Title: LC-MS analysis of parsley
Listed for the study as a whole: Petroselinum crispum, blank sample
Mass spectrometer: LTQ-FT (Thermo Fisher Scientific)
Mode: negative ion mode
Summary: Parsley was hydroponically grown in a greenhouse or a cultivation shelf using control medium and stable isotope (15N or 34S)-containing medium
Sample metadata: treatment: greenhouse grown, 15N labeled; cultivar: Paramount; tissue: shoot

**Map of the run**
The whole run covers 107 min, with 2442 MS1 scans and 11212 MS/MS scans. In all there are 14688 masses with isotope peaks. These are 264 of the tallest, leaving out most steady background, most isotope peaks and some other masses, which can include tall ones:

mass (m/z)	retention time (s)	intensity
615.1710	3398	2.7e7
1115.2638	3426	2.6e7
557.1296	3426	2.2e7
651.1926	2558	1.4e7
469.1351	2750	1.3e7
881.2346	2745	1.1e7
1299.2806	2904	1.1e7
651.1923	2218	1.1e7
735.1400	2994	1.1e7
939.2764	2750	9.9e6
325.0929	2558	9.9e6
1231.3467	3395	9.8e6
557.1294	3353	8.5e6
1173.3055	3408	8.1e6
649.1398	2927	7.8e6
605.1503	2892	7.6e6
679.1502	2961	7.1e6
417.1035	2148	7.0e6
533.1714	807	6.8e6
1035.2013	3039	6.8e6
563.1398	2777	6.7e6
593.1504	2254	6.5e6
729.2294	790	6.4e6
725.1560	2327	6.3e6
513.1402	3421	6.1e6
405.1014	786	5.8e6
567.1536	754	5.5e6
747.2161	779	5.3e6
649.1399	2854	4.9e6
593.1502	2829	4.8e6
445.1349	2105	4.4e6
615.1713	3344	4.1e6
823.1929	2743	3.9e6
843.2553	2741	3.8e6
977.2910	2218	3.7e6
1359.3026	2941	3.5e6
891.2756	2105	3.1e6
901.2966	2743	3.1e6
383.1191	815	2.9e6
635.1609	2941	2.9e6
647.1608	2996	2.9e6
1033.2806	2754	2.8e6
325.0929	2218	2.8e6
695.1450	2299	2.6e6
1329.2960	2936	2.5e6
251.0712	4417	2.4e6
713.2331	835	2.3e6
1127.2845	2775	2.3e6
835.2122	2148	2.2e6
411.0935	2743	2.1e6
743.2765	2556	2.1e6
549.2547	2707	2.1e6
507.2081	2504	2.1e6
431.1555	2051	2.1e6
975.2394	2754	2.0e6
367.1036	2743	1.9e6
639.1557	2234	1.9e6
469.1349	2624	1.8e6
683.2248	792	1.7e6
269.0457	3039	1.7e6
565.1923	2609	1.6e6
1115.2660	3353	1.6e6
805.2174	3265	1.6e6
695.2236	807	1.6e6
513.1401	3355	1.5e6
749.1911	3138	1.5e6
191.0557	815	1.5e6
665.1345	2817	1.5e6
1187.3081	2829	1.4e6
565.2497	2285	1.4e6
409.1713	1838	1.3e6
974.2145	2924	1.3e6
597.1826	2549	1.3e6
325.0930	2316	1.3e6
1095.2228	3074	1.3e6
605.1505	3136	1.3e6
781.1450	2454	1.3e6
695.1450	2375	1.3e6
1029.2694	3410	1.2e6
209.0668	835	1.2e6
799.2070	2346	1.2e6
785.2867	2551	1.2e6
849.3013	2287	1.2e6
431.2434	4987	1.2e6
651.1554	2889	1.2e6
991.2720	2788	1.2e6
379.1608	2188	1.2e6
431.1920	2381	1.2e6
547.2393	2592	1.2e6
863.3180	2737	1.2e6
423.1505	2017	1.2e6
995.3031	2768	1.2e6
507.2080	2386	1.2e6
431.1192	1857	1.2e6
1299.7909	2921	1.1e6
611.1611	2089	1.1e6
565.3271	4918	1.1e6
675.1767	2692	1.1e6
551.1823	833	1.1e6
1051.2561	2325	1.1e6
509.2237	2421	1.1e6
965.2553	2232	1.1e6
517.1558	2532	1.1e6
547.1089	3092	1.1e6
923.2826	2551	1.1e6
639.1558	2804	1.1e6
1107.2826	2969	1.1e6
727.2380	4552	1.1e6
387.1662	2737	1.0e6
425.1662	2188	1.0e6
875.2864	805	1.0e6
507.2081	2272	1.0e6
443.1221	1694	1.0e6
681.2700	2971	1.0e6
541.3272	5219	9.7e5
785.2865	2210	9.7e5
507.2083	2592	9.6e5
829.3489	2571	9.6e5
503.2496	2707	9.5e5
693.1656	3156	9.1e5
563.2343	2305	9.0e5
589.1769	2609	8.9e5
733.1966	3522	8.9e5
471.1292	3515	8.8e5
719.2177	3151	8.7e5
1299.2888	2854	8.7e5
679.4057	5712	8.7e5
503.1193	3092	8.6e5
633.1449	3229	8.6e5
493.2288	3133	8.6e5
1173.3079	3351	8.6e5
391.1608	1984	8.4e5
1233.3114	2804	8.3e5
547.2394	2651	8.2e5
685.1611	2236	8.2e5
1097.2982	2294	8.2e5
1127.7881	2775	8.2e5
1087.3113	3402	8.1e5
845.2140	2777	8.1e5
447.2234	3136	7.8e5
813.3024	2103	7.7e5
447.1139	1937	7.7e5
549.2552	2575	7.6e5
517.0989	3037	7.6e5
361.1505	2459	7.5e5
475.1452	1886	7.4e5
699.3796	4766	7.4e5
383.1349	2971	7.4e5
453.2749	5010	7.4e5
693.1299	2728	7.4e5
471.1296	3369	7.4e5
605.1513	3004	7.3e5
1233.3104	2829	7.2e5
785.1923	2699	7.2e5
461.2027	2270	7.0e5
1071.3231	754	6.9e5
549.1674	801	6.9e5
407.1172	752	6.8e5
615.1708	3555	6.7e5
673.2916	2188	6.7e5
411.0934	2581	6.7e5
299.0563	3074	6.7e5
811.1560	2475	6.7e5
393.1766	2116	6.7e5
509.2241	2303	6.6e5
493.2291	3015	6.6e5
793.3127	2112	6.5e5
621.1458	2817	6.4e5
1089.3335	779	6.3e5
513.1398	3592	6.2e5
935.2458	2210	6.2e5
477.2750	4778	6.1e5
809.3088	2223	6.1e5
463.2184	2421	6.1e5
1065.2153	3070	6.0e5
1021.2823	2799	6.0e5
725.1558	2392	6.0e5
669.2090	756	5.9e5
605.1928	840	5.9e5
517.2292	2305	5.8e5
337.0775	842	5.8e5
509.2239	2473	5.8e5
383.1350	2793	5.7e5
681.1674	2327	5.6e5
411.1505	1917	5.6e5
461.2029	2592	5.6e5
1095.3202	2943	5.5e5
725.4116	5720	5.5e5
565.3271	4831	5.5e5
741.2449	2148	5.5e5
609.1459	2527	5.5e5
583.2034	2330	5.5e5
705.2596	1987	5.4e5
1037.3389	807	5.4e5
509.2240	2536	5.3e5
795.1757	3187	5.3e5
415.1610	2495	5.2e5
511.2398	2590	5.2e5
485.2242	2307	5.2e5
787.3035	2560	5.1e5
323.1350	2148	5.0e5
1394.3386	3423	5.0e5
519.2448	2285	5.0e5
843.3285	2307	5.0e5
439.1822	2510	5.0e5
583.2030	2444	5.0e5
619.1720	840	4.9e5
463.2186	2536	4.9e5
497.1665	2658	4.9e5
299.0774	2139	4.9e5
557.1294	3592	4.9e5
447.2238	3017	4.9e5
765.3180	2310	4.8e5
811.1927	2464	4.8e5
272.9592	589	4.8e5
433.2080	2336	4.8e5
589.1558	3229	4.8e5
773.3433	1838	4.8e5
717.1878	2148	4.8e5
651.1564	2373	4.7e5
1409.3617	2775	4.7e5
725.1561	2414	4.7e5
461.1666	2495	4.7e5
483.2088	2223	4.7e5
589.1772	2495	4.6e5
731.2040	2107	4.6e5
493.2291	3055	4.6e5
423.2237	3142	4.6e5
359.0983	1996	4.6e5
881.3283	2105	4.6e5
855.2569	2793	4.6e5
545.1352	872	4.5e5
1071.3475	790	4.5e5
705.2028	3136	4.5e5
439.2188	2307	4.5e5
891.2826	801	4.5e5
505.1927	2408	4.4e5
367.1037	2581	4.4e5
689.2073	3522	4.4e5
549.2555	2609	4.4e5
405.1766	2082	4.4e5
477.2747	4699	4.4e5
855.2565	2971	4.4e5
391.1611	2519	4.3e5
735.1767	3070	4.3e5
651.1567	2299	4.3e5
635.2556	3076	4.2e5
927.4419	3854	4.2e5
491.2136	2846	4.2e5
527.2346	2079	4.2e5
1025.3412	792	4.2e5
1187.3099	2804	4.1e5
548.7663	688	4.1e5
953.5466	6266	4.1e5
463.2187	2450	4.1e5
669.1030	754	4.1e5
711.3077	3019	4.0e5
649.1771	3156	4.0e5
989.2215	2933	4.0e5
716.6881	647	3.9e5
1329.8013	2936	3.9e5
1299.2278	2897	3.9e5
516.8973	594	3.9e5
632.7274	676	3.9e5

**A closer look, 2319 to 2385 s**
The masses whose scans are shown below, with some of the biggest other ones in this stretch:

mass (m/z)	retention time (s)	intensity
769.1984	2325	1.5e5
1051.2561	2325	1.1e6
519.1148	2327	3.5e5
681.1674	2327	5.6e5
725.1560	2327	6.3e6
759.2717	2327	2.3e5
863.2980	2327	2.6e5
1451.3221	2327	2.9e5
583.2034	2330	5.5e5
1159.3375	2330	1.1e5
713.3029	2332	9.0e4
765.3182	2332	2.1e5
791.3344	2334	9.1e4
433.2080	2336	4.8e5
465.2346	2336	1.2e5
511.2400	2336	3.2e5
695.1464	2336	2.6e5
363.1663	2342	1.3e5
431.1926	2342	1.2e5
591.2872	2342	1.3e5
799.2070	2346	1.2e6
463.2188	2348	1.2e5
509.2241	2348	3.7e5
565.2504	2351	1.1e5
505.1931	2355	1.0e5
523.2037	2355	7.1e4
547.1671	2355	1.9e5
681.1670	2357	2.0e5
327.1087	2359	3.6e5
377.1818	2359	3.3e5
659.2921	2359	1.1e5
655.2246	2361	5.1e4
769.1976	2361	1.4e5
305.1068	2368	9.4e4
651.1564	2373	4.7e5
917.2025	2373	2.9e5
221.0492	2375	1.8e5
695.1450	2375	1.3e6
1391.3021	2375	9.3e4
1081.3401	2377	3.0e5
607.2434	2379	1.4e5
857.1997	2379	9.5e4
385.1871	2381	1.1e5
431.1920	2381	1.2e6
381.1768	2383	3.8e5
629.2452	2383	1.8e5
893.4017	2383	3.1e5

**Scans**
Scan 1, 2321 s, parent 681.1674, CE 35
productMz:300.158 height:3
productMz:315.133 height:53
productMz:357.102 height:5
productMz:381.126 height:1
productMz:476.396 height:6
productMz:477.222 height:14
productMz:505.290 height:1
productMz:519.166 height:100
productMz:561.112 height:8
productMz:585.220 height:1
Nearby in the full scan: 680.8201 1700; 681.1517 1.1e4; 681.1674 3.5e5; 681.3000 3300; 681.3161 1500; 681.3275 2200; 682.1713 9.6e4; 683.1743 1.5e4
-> Best ion formula, uncertain: C30H33O18-. This scan alone may not settle the call. Confidence 0.72.
Annotated peaks: 357.102: C12H21O12- | 561.112: C22H25O17-

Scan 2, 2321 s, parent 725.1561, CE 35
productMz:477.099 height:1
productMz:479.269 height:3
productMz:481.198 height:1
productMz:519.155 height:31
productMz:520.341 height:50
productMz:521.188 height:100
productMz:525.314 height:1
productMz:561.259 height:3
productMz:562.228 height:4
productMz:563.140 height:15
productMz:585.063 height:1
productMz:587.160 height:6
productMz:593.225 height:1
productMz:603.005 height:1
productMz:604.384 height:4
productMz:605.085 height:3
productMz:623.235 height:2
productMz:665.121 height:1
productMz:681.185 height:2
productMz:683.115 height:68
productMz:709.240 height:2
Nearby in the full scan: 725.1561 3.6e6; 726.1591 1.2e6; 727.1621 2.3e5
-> Best ion formula, uncertain: C31H33O20-. This scan alone may not settle the call. Some main peaks are unassigned, so the spectrum may be mixed.

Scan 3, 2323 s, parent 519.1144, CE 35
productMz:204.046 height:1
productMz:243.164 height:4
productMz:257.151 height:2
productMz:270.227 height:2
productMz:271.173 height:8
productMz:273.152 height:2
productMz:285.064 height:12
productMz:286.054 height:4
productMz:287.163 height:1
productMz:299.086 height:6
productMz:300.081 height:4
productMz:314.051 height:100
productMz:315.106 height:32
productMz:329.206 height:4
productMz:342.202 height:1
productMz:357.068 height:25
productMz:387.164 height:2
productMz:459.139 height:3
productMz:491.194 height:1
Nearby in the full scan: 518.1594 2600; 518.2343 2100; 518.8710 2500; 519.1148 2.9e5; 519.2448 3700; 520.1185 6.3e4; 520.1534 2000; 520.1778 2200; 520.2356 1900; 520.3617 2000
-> Best ion formula, uncertain: C24H23O13-. This scan alone may not settle the call.

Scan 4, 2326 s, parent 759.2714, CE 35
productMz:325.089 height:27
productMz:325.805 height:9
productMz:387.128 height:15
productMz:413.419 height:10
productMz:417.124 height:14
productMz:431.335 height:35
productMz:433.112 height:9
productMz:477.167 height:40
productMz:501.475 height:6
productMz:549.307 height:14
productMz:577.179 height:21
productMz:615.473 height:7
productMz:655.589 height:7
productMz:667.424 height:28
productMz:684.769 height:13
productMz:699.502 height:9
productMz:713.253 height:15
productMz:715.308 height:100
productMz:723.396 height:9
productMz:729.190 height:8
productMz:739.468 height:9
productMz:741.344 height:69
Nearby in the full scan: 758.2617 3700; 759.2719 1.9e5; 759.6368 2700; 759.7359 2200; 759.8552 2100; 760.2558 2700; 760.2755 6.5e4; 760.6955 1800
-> Best ion formula, uncertain: C34H47O19-. This scan alone may not settle the call. Some main peaks are unassigned, so the spectrum may be mixed.

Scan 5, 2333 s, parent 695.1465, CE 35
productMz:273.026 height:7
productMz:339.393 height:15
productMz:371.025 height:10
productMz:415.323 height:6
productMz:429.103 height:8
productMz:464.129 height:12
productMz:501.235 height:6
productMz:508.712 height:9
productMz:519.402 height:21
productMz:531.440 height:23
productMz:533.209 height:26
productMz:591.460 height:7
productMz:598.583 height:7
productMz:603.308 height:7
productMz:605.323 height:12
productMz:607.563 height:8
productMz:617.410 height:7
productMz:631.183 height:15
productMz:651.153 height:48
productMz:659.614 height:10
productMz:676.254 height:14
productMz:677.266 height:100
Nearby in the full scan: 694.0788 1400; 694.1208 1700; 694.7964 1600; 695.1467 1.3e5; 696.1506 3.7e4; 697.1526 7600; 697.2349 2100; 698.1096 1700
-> Best ion formula, uncertain: C30H31O19-. Some main peaks are unassigned, so the spectrum may be mixed.

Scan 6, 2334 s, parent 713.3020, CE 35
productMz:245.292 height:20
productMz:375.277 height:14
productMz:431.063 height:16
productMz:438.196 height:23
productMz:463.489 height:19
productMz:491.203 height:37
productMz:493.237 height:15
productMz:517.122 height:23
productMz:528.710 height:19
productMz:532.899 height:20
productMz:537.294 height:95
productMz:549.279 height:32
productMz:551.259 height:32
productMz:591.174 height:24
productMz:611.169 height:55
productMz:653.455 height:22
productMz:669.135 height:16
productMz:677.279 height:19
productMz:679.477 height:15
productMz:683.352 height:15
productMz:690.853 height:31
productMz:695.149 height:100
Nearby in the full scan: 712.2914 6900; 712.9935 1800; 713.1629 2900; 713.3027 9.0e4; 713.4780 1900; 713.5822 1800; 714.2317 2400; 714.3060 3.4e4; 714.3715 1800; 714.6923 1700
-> Best ion formula, uncertain: C34H49O16-. Some main peaks are unassigned, so the spectrum may be mixed.

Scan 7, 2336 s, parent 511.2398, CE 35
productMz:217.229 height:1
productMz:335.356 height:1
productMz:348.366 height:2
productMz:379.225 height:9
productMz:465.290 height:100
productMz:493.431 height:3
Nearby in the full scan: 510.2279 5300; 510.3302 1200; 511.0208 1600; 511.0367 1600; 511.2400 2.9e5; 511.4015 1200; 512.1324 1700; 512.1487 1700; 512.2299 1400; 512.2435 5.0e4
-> The ion is C22H39O13-. This scan alone may not settle the call. Some main peaks are unassigned, so the spectrum may be mixed.

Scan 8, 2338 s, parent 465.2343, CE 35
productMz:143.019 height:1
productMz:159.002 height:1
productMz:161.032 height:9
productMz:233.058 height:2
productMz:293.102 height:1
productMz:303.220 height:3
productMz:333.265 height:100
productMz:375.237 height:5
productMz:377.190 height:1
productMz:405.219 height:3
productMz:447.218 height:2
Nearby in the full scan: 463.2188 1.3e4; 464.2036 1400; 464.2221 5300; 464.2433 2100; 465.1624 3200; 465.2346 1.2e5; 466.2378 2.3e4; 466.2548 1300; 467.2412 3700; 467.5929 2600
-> The ion is C21H37O11-. This ion alone may not settle the call. Confidence 0.93.
Annotated peaks: 333.265: C18H37O5- | 375.237: C19H35O7- (loss of C2H2O4)

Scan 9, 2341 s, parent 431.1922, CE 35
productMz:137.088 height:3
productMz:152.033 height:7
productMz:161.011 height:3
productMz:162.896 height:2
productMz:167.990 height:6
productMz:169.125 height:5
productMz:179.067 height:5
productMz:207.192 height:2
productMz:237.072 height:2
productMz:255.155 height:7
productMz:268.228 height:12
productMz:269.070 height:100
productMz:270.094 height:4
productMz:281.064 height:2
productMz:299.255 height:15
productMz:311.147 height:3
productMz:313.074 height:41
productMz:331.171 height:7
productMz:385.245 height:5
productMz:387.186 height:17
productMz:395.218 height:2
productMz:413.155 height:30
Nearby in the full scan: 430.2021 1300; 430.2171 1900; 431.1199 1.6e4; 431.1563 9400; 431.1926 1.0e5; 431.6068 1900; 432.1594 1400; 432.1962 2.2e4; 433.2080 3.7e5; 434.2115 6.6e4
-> Best ion formula, uncertain: C20H31O10-. This scan alone may not settle the call. Some main peaks are unassigned, so the spectrum may be mixed.

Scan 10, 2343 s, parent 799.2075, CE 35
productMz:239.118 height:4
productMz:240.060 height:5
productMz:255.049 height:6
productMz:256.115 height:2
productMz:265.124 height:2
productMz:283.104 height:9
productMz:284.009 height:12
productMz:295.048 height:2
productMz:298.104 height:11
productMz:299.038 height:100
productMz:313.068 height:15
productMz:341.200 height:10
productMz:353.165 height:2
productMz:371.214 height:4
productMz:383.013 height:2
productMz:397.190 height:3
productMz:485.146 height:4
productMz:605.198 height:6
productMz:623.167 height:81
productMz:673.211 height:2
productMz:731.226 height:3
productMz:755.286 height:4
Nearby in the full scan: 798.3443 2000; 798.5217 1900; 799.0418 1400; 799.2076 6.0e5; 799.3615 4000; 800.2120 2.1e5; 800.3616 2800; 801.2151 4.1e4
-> Best ion formula, uncertain: C38H39O19-. This scan alone may not settle the call.

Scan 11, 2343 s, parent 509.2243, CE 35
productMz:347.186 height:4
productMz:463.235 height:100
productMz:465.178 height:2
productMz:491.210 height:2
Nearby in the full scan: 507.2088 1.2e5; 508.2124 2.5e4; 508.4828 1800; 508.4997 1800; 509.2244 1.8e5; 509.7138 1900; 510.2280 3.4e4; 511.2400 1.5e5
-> Best ion formula, uncertain: C22H37O13-. This scan alone may not settle the call. Some main peaks are unassigned, so the spectrum may be mixed.

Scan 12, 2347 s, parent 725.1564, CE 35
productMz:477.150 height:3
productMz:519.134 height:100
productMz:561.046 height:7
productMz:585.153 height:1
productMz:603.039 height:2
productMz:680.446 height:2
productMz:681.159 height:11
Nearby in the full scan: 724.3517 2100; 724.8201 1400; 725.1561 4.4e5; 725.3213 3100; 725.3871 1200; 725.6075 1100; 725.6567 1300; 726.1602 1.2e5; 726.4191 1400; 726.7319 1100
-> No confident match or formula.

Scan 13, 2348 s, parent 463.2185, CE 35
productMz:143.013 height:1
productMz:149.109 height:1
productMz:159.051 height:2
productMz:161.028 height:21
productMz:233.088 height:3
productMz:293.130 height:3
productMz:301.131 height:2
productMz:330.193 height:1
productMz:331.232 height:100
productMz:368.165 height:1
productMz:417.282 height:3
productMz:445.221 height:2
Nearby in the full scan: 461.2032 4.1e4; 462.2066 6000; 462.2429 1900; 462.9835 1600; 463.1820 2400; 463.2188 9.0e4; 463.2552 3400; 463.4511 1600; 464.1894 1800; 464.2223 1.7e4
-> Best ion formula, uncertain: C21H35O11-. This ion alone may not settle the call. Some main peaks are unassigned, so the spectrum may be mixed.

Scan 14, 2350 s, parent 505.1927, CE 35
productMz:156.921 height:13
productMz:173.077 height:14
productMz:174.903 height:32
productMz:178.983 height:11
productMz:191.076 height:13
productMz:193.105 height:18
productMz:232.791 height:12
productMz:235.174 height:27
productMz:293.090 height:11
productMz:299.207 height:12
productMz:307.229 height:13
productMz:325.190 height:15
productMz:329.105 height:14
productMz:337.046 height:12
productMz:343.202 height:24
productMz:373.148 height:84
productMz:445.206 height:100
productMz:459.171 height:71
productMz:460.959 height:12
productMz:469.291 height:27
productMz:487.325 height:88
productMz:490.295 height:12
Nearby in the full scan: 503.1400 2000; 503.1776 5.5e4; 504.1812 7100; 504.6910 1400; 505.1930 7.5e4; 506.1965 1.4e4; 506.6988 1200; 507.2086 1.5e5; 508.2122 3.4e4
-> Best ion formula, uncertain: C22H33O13-. This scan alone may not settle the call. Some main peaks are unassigned, so the spectrum may be mixed.

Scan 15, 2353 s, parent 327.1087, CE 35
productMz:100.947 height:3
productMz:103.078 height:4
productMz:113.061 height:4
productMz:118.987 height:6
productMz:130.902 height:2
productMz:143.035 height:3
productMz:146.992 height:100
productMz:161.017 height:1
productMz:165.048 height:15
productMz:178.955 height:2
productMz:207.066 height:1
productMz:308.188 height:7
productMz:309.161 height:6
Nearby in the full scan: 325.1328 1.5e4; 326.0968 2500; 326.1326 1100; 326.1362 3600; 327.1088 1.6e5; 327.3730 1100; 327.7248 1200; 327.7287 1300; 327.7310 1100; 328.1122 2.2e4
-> Best ion formula, uncertain: C15H19O8-. This scan alone may not settle the call. Some main peaks are unassigned, so the spectrum may be mixed.

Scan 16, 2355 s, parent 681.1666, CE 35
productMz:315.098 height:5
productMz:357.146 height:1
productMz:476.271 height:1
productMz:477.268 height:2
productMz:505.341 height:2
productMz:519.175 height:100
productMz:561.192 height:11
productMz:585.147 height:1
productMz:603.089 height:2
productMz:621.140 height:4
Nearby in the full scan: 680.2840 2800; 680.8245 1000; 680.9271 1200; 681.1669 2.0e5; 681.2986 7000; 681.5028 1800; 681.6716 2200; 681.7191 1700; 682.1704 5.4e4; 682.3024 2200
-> Best ion formula, uncertain: C30H33O18-. This scan alone may not settle the call.

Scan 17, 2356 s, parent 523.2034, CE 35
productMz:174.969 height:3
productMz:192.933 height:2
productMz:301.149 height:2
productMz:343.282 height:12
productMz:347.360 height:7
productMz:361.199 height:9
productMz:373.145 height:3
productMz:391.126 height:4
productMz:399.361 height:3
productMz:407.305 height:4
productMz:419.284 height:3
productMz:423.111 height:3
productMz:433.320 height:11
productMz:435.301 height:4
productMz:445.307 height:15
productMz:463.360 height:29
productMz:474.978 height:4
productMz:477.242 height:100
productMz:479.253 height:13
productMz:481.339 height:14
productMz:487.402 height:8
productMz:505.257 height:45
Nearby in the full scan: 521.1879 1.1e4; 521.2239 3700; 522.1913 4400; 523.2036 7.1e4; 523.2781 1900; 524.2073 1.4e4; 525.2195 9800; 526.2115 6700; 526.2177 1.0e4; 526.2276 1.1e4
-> Best ion formula, uncertain: C22H35O14-. This ion alone may not settle the call. Some main peaks are unassigned, so the spectrum may be mixed.

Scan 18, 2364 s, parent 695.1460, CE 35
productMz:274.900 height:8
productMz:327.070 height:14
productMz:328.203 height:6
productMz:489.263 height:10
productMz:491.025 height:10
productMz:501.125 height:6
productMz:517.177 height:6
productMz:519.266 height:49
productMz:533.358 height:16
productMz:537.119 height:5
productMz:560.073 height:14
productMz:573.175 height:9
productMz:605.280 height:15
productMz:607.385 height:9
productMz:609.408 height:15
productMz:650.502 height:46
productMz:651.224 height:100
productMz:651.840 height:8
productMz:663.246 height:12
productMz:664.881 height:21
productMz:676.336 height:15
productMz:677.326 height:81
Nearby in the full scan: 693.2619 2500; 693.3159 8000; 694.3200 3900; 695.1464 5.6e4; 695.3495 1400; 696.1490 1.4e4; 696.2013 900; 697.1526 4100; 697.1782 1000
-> Best ion formula, uncertain: C30H31O19-. This scan alone may not settle the call. Some main peaks are unassigned, so the spectrum may be mixed.

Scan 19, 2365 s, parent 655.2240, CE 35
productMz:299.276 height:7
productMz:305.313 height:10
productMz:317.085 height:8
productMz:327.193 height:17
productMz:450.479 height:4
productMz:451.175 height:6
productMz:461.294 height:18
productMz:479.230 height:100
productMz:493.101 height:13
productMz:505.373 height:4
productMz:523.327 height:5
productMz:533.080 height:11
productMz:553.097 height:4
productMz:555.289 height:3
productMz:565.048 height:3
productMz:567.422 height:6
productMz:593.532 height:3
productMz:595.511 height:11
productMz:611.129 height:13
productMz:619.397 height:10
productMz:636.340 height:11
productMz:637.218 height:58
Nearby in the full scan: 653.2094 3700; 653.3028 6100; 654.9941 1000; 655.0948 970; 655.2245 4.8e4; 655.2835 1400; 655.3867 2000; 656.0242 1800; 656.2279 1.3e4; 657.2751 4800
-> Best ion formula, uncertain: C30H39O16-.

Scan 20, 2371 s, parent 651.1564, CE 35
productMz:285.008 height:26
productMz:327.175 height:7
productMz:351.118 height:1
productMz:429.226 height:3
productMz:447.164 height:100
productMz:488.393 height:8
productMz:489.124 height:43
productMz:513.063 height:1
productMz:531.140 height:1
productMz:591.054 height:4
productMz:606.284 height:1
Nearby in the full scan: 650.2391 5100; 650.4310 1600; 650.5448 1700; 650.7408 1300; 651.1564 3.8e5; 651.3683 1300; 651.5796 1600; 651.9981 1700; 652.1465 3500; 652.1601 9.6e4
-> Formula candidates: C21H37N2O17P2- 0.43.

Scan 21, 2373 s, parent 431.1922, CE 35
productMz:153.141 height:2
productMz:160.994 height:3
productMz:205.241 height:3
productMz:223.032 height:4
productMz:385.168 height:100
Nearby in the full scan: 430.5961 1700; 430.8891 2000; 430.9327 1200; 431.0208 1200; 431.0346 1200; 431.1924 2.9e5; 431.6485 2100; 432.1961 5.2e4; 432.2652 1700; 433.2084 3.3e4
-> Best ion formula, uncertain: C20H31O10-. This scan alone may not settle the call. Some main peaks are unassigned, so the spectrum may be mixed.

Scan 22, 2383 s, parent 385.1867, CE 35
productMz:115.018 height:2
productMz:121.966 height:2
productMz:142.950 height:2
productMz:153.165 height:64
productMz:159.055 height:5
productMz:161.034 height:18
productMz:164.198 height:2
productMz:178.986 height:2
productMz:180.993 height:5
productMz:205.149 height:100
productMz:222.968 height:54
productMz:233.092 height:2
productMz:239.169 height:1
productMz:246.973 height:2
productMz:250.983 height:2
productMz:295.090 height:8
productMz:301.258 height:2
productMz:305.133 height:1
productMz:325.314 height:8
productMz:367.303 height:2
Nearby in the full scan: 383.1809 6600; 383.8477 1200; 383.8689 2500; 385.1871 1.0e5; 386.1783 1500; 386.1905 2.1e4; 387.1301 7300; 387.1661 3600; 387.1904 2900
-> Best ion formula, uncertain: C19H29O8-. This ion alone may not settle the call. Some main peaks are unassigned, so the spectrum may be mixed.

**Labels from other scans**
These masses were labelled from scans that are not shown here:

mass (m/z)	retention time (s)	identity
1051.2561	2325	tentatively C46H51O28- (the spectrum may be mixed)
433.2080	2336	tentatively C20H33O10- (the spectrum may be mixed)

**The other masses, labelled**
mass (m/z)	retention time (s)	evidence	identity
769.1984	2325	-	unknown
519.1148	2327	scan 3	tentatively C24H23O13-
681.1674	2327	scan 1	tentatively C30H33O18-
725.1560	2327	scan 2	tentatively C31H33O20- (the spectrum may be mixed)
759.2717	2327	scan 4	tentatively C34H47O19- (the spectrum may be mixed)
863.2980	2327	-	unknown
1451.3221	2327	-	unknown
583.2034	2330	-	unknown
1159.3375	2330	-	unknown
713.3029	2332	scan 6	tentatively C34H49O16- (the spectrum may be mixed)
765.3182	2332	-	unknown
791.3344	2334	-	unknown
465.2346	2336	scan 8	probably C21H37O11-
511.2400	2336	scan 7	probably C22H39O13- (the spectrum may be mixed)
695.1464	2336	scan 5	tentatively C30H31O19- (the spectrum may be mixed)
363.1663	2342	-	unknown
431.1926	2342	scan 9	tentatively C20H31O10- (the spectrum may be mixed)
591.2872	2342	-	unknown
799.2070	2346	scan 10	tentatively C38H39O19-
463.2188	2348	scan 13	tentatively C21H35O11- (the spectrum may be mixed)
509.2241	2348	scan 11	tentatively C22H37O13- (the spectrum may be mixed)
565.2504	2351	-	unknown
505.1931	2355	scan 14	tentatively C22H33O13- (the spectrum may be mixed)
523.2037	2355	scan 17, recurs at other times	tentatively C22H35O14- (the spectrum may be mixed) (perhaps background, or a peak's tail)
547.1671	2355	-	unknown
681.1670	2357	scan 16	tentatively C30H33O18-
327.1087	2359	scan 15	tentatively C15H19O8- (the spectrum may be mixed)
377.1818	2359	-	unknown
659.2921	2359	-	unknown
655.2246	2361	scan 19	tentatively C30H39O16-
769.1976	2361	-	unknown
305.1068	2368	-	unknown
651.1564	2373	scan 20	unknown
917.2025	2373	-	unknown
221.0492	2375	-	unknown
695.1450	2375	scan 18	tentatively C30H31O19- (the spectrum may be mixed)
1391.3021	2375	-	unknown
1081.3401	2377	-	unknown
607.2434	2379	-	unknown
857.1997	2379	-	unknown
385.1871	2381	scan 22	tentatively C19H29O8- (the spectrum may be mixed)
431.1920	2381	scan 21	tentatively C20H31O10- (the spectrum may be mixed)
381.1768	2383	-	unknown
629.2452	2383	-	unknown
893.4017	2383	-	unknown